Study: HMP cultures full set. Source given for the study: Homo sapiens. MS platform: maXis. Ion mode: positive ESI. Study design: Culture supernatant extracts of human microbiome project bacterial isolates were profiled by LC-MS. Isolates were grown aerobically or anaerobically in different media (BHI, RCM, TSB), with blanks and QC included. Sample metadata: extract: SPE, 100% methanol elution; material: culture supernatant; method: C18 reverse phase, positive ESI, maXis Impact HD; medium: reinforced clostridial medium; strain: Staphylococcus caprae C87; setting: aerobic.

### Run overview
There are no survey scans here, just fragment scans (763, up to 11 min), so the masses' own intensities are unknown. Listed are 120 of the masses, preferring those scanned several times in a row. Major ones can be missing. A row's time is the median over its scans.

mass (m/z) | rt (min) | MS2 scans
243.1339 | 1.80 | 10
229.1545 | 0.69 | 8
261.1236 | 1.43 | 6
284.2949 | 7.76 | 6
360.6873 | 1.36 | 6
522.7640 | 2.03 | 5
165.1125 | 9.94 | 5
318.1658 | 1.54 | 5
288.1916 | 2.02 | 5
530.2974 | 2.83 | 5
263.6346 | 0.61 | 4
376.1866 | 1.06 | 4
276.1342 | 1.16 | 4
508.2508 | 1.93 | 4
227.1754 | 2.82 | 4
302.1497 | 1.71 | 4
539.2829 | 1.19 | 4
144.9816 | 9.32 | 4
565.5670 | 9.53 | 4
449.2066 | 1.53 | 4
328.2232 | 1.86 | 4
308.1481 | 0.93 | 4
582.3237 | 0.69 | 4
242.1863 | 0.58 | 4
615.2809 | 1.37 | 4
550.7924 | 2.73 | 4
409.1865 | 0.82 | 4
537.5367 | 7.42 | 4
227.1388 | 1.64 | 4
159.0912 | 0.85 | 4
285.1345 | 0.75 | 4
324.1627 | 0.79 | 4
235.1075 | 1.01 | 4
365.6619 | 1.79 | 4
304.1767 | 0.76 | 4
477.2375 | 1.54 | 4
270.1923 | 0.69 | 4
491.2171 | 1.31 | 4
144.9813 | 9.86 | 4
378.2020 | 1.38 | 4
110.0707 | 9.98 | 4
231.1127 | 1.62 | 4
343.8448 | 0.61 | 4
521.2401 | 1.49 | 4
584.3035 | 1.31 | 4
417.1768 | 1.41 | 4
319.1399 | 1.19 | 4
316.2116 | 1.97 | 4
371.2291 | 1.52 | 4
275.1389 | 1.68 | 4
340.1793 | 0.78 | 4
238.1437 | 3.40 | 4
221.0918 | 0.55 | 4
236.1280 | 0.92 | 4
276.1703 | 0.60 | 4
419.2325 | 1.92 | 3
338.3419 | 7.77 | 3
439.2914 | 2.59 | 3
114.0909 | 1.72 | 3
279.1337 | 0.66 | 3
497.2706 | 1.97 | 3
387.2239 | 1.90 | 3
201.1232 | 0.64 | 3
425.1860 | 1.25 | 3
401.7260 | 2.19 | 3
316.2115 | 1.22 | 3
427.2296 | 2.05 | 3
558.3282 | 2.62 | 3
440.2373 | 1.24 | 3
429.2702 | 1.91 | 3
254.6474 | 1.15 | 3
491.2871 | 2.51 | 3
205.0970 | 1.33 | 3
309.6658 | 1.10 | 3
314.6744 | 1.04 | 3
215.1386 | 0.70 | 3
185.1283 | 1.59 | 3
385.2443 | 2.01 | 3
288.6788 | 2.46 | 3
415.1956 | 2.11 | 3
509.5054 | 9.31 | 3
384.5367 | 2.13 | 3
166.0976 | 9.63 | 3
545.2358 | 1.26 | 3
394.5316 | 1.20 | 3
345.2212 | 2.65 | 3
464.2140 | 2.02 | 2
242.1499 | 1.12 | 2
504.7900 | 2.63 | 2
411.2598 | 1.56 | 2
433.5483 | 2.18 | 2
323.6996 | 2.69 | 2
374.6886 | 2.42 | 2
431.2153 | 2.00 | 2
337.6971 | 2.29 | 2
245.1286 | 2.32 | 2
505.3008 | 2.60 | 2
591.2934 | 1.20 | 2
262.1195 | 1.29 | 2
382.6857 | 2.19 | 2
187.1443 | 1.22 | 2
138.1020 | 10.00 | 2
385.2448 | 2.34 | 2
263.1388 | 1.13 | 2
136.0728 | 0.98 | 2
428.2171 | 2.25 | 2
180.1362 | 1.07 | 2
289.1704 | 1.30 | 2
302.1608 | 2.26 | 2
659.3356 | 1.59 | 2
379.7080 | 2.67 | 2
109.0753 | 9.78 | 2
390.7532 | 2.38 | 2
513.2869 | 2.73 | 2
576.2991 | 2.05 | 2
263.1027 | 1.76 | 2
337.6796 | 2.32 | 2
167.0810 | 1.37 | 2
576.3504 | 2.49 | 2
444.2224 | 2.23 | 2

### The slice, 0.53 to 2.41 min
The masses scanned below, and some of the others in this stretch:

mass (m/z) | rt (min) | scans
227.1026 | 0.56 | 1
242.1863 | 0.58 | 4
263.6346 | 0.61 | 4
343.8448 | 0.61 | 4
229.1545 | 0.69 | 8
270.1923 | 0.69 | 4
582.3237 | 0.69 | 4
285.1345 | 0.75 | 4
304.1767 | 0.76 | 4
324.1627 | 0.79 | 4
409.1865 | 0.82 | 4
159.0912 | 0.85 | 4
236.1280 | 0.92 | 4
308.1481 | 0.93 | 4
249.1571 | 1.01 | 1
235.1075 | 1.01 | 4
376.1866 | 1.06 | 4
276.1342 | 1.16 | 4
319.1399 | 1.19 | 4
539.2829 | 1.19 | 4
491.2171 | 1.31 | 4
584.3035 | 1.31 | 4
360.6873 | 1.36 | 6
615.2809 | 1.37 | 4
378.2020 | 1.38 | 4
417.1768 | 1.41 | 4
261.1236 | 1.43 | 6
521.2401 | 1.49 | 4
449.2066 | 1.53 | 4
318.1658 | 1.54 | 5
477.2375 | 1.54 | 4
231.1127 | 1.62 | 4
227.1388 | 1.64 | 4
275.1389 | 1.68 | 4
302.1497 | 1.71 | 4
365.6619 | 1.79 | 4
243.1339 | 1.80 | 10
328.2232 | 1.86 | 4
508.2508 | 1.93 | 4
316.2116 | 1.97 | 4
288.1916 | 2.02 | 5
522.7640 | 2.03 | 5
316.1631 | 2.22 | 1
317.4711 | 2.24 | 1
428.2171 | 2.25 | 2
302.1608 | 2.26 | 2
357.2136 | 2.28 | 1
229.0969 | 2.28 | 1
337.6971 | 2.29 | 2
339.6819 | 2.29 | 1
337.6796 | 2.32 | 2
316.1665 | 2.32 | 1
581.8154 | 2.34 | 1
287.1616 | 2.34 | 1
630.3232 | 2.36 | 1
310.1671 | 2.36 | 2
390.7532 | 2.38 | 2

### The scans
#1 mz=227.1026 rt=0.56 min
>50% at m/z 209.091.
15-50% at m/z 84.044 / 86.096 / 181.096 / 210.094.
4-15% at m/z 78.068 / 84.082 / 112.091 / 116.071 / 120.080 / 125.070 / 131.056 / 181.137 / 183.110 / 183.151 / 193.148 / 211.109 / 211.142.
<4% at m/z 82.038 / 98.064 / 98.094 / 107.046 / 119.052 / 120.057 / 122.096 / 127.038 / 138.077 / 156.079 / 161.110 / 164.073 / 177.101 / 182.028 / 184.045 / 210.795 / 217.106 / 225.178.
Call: Ion C10H15N2O4+, likely [M+H]+ of C10H14N2O4; structure open. Estimated probability 0.87.
Fragment ions: m/z 84.044 C4H6NO+ | m/z 84.082 C5H10N+ | m/z 86.096 C5H12N+ | m/z 116.071 C5H10NO2+ | m/z 125.070 C6H9N2O+ | m/z 181.096 C9H13N2O2+ (loss of CH2O2) | m/z 209.091 C10H13N2O3+ (loss of H2O)

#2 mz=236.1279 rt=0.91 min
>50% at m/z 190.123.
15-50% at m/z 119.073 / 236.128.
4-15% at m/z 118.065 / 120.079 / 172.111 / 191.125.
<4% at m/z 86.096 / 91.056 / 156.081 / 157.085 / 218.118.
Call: Ion C13H18NO3+, likely [M+H]+ of C13H17NO3; structure open. Estimated probability 0.96. Likely class: Carboxylic acids and derivatives.
Structure candidates for C13H17NO3 [M+H]+, most likely first: 0.19 CC(=O)C(C)NC(Cc1ccccc1)C(=O)O (in silico) | 0.81 other
Fragment ions: m/z 118.065 C8H8N+ | m/z 119.073 C8H9N+• | m/z 172.111 C12H14N+ (loss of CH2O2 + H2O) | m/z 190.123 C12H16NO+ (loss of CH2O2) | m/z 236.128 C13H18NO3+ (precursor)

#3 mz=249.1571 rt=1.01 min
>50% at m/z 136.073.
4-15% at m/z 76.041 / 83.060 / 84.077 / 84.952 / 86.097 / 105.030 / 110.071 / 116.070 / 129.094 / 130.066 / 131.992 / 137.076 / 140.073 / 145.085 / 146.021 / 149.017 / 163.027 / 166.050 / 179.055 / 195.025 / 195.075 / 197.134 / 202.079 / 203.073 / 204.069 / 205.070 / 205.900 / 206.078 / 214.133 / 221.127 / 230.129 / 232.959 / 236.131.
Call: The ion is C12H22N2NaO2+. This ion alone may not settle the call. Estimated probability 0.97.
Fragment ions: m/z 83.060 C4H7N2+ | m/z 86.097 C5H12N+ | m/z 105.030 C5H6NaO+ | m/z 116.070 C5H10NO2+ | m/z 136.073 C6H11NNaO+

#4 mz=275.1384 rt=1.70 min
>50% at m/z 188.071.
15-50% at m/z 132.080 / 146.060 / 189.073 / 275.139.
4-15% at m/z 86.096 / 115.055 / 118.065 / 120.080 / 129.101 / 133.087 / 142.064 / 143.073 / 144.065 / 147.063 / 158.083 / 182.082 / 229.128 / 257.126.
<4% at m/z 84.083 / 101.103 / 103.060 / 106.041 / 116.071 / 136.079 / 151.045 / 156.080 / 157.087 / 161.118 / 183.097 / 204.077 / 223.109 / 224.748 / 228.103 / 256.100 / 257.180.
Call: The ion is C15H19N2O3+. Estimated probability 0.96. Likely class: Indoles and derivatives.
Fragment ions: m/z 86.096 C5H12N+ | m/z 115.055 C9H7+ | m/z 118.065 C8H8N+ | m/z 132.080 C9H10N+ | m/z 142.064 C10H8N+ | m/z 144.065 C6H10NO3+ | m/z 146.060 C9H8NO+ | m/z 182.082 C9H12NO3+ (loss of C6H7N) | m/z 188.071 C11H10NO2+ (loss of C4H9NO) | m/z 257.126 C15H17N2O2+ (loss of H2O) | m/z 275.139 C15H19N2O3+ (precursor)

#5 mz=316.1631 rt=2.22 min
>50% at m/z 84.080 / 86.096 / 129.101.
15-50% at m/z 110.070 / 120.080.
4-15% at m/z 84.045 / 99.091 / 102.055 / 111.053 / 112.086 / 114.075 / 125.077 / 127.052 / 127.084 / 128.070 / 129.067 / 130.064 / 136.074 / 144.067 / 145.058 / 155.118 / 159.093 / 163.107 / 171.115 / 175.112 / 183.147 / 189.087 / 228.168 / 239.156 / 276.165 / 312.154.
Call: Low-mass fragments fit 102.055 C4H8NO2+, 99.091 C5H11N2+, 86.096 C5H12N+, 84.080 C5H10N+, 84.045 C4H6NO+. Formula: undetermined. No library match.

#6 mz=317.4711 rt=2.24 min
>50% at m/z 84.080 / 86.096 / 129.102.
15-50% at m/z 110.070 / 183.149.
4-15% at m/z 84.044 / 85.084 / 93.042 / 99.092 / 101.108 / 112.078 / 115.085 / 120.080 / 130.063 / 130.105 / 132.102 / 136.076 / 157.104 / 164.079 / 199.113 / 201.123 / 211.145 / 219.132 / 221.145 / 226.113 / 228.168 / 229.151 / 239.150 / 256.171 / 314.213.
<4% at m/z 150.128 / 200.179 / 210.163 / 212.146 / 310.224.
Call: Low-mass fragments fit 115.085 C5H11N2O+, 86.096 C5H12N+, 84.080 C5H10N+, 84.044 C4H6NO+. Formula: undetermined. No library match.

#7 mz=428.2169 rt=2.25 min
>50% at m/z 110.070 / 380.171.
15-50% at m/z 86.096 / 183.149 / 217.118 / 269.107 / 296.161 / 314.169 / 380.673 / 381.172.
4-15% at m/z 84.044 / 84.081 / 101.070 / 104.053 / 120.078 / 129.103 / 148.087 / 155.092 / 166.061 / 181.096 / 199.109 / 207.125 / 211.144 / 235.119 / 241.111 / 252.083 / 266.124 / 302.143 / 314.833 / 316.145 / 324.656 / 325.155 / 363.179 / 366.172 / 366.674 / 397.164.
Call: Low-mass fragments fit 101.070 C4H9N2O+, 86.096 C5H12N+, 84.081 C5H10N+, 84.044 C4H6NO+. Formula: undetermined. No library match.

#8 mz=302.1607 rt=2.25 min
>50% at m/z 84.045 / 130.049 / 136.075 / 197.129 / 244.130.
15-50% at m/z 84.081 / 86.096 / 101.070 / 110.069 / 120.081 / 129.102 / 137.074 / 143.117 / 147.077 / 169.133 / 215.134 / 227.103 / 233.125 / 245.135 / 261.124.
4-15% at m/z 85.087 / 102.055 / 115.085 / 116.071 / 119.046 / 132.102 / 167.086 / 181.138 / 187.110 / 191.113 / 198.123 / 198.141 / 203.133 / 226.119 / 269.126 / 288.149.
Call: Low-mass fragments fit 130.049 C5H8NO3+, 116.071 C5H10NO2+, 102.055 C4H8NO2+, 101.070 C4H9N2O+, 86.096 C5H12N+, 84.081 C5H10N+, 84.045 C4H6NO+. Tentative formulas, best first: C15H20N5O2+ 0.25. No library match.

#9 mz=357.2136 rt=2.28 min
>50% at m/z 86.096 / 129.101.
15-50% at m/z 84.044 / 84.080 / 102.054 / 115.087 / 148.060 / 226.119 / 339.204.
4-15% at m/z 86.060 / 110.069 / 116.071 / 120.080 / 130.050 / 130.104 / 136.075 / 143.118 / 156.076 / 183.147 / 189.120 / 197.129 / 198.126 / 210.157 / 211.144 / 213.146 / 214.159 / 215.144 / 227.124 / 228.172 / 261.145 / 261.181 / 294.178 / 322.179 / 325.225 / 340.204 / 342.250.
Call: Ion C16H29N4O5+, likely [M+H]+ of C16H28N4O5; structure open. Estimated probability 0.85.
Fragment ions: m/z 84.044 C4H6NO+ | m/z 84.080 C5H10N+ | m/z 86.060 C4H8NO+ | m/z 86.096 C5H12N+ | m/z 102.054 C4H8NO2+ | m/z 115.087 C5H11N2O+ | m/z 116.071 C5H10NO2+ | m/z 130.050 C5H8NO3+ | m/z 136.075 C8H10NO+ | m/z 143.118 C7H15N2O+ | m/z 148.060 C5H10NO4+ | m/z 156.076 C6H10N3O2+ | m/z 183.147 C10H19N2O+ | m/z 197.129 C10H17N2O2+ | m/z 198.126 C14H16N+ | m/z 211.144 C11H19N2O2+ | m/z 214.159 C15H20N+ | m/z 226.119 C10H16N3O3+ | m/z 261.145 C11H21N2O5+ (loss of C5H8N2) | m/z 261.181 C12H25N2O4+ (loss of C4H4N2O) | m/z 294.178 C15H24N3O3+ (loss of CH5NO2)

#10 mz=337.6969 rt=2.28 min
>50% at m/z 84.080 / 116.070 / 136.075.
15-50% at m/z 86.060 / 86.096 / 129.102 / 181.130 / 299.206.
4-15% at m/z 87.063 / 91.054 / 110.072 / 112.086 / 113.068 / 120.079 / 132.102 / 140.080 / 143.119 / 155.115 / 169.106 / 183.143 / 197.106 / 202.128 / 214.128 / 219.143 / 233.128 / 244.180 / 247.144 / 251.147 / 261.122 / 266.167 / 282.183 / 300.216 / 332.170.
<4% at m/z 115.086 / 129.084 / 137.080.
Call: Low-mass fragments fit 116.070 C5H10NO2+, 91.054 C7H7+, 86.096 C5H12N+, 86.060 C4H8NO+, 84.080 C5H10N+. Formula: undetermined. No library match.

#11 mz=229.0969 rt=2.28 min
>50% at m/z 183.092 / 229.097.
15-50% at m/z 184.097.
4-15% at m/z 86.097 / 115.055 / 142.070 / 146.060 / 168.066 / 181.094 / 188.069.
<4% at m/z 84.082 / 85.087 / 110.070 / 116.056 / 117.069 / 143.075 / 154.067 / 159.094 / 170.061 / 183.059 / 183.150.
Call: [M+H]+ of C13H12N2O2; best candidate, uncertain: CC1=NC(C(=O)O)Cc2c1[nH]c1ccccc21. This scan alone may not settle the call. Estimated probability 0.56.
Structure candidates for C13H12N2O2 [M+H]+, most likely first: 0.56 CC1=NC(C(=O)O)Cc2c1[nH]c1ccccc21 | 0.44 other
Fragment ions: m/z 146.060 C9H8NO+ (loss of C4H5NO) | m/z 183.092 C12H11N2+ (loss of CH2O2) | m/z 188.069 C11H10NO2+ (loss of C2H3N) | m/z 229.097 C13H13N2O2+ (precursor)

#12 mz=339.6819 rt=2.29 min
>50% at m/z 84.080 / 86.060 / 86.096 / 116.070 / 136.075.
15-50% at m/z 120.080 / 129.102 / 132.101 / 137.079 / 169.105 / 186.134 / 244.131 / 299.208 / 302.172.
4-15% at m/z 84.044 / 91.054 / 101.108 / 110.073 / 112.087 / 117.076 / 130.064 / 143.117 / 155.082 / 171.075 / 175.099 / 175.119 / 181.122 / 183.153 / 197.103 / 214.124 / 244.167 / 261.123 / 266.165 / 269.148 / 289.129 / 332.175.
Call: Low-mass fragments fit 130.064 C9H8N+, 116.070 C5H10NO2+, 91.054 C7H7+, 86.096 C5H12N+, 86.060 C4H8NO+, 84.080 C5H10N+, 84.044 C4H6NO+. Formula: undetermined. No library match.

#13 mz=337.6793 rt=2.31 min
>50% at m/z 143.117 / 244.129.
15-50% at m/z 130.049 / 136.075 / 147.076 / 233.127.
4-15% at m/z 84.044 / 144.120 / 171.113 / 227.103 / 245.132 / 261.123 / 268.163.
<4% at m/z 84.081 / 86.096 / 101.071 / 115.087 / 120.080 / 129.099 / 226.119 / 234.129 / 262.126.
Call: Low-mass fragments fit 130.049 C5H8NO3+, 84.044 C4H6NO+. Formula: undetermined. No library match.

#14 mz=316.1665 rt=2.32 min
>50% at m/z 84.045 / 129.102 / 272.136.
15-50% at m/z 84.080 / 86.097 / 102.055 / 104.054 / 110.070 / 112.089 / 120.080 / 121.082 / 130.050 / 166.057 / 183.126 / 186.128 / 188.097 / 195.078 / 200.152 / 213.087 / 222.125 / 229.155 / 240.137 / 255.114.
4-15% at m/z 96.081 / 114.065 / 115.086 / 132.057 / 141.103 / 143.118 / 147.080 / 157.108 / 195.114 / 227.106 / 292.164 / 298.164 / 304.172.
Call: Low-mass fragments fit 143.118 C7H15N2O+, 130.050 C5H8NO3+, 115.086 C5H11N2O+, 102.055 C4H8NO2+, 96.081 C6H10N+, 86.097 C5H12N+, 84.080 C5H10N+, 84.045 C4H6NO+. Tentative formulas, best first: C17H22N3O3+ 0.26. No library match.

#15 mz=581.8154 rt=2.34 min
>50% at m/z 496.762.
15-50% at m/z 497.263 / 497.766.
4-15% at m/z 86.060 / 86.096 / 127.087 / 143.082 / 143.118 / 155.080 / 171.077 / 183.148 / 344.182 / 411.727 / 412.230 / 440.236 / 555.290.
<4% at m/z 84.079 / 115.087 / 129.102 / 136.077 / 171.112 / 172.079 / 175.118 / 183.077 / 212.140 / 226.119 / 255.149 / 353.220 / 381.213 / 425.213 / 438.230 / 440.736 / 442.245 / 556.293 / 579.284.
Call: Low-mass fragments fit 86.096 C5H12N+, 86.060 C4H8NO+. Formula: undetermined. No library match.

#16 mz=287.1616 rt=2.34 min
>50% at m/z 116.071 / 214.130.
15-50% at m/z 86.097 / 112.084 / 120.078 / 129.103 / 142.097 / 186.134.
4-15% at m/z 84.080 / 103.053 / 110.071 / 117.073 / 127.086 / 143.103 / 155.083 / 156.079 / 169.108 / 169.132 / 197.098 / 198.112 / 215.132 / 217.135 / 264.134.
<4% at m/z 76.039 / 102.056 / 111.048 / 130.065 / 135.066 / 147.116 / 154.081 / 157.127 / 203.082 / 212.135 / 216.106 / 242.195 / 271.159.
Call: Low-mass fragments fit 116.071 C5H10NO2+, 86.097 C5H12N+. Formula: undetermined. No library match.

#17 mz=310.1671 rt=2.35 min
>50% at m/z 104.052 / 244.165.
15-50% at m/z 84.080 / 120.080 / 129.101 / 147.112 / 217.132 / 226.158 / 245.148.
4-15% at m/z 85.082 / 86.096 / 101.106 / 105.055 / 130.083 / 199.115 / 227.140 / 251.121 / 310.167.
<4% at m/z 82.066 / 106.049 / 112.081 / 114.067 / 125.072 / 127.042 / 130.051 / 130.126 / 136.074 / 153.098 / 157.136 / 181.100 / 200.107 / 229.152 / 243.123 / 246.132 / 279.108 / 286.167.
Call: Low-mass fragments fit 101.106 C5H13N2+, 86.096 C5H12N+, 84.080 C5H10N+. Tentative formulas, best first: C13H28NO5S+ 0.10. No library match.

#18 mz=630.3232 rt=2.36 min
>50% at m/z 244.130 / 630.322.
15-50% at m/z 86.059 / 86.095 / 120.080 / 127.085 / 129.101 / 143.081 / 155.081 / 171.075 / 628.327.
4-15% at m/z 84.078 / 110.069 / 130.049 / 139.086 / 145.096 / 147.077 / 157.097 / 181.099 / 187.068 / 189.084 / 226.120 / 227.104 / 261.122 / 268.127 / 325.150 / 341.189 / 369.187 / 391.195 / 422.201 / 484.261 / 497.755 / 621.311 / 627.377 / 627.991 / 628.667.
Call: Ion C30H44N7O8+, likely [M+H]+ of C30H43N7O8; structure open. This scan alone may not settle the call. Estimated probability 0.87.
Structure candidates for C30H43N7O8 [M+H]+, most likely first: 0.17 NCCCCC(NC(=O)C1CCC(=O)N1)C(=O)NC(Cc1ccccc1)C(=O)N1CCCC1C(=O)NC(CCC(N)=O)C(=O)O (in silico) | 0.83 other
Fragment ions: m/z 86.059 C4H8NO+ | m/z 86.095 C5H12N+ | m/z 130.049 C5H8NO3+ | m/z 139.086 C7H11N2O+ | m/z 143.081 C6H11N2O2+ | m/z 155.081 C7H11N2O2+ | m/z 157.097 C7H13N2O2+ | m/z 171.075 C5H9N5O2+• | m/z 261.122 C14H17N2O3+ | m/z 268.127 C12H18N3O4+ | m/z 325.150 C14H21N4O5+ | m/z 484.261 C23H38N3O8+ | m/z 630.322 C30H44N7O8+ (precursor)

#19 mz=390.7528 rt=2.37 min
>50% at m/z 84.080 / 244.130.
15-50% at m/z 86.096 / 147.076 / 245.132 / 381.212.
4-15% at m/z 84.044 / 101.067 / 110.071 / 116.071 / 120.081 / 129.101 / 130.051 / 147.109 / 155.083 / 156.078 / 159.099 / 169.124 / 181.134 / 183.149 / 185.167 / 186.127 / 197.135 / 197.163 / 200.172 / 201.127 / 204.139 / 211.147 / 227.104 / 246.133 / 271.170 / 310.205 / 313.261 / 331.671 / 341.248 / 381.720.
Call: Low-mass fragments fit 147.076 C5H11N2O3+, 116.071 C5H10NO2+, 86.096 C5H12N+, 84.080 C5H10N+, 84.044 C4H6NO+. Formula: undetermined. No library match.

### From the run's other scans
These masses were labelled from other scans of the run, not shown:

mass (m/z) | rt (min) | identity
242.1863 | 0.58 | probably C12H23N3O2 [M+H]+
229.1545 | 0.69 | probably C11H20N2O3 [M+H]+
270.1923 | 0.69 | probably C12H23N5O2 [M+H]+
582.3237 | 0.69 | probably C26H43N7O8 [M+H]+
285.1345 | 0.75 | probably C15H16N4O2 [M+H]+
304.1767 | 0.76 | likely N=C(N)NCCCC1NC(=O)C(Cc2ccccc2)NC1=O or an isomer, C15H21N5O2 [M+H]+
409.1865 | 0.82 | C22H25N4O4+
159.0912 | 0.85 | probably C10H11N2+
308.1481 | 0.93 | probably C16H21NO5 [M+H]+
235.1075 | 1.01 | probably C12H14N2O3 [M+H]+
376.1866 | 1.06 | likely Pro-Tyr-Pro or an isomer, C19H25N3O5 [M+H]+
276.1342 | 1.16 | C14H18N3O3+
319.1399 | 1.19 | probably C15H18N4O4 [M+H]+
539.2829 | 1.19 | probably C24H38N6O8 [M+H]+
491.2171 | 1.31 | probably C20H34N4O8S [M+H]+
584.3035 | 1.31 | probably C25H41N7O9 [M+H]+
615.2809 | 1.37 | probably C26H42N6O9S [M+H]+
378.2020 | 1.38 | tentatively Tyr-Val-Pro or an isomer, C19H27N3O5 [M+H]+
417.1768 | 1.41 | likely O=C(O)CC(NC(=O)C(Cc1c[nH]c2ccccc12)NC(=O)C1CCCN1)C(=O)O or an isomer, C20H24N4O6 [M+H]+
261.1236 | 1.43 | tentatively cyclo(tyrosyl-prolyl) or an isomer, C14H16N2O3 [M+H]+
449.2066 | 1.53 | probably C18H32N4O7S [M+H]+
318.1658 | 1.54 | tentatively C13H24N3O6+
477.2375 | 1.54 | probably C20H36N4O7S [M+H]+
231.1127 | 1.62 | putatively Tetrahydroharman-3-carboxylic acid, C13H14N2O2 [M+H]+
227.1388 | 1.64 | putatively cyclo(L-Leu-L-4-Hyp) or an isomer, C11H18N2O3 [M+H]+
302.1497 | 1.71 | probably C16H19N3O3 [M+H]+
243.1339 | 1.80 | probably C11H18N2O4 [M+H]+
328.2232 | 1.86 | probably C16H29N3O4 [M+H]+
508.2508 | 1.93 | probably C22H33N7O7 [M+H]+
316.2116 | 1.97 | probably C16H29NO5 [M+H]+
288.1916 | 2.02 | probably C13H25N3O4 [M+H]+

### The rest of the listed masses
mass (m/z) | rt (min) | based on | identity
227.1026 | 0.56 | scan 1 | probably C10H14N2O4 [M+H]+
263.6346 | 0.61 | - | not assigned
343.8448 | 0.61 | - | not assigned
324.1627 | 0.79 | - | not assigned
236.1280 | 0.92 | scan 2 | probably C13H17NO3 [M+H]+
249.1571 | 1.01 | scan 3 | probably C12H22N2NaO2+
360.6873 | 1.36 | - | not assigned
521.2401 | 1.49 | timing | probably [2M+H]+ of the molecule that gives 261.1236 (tentatively cyclo(tyrosyl-prolyl) or an isomer)
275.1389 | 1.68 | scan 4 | C15H19N2O3+
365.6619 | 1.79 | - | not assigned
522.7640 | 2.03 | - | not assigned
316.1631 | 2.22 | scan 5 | not assigned
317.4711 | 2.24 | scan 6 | not assigned
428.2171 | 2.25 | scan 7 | not assigned
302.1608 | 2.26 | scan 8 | not assigned
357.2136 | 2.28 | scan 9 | probably C16H28N4O5 [M+H]+
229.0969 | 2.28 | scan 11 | tentatively CC1=NC(C(=O)O)Cc2c1[nH]c1ccccc21, C13H12N2O2 [M+H]+
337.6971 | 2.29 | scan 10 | not assigned
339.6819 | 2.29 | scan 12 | not assigned
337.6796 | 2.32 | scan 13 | not assigned
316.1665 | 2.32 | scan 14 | not assigned
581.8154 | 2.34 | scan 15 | not assigned
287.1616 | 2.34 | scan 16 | not assigned
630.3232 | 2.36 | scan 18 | probably C30H43N7O8 [M+H]+
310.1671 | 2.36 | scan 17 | not assigned
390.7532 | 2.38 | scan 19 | not assigned

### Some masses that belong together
- At 1.43 min, 2 masses probably come from one molecule, tentatively cyclo(tyrosyl-prolyl) or an isomer (C14H16N2O3): 261.1236 [M+H]+ and 521.2401 [2M+H]+.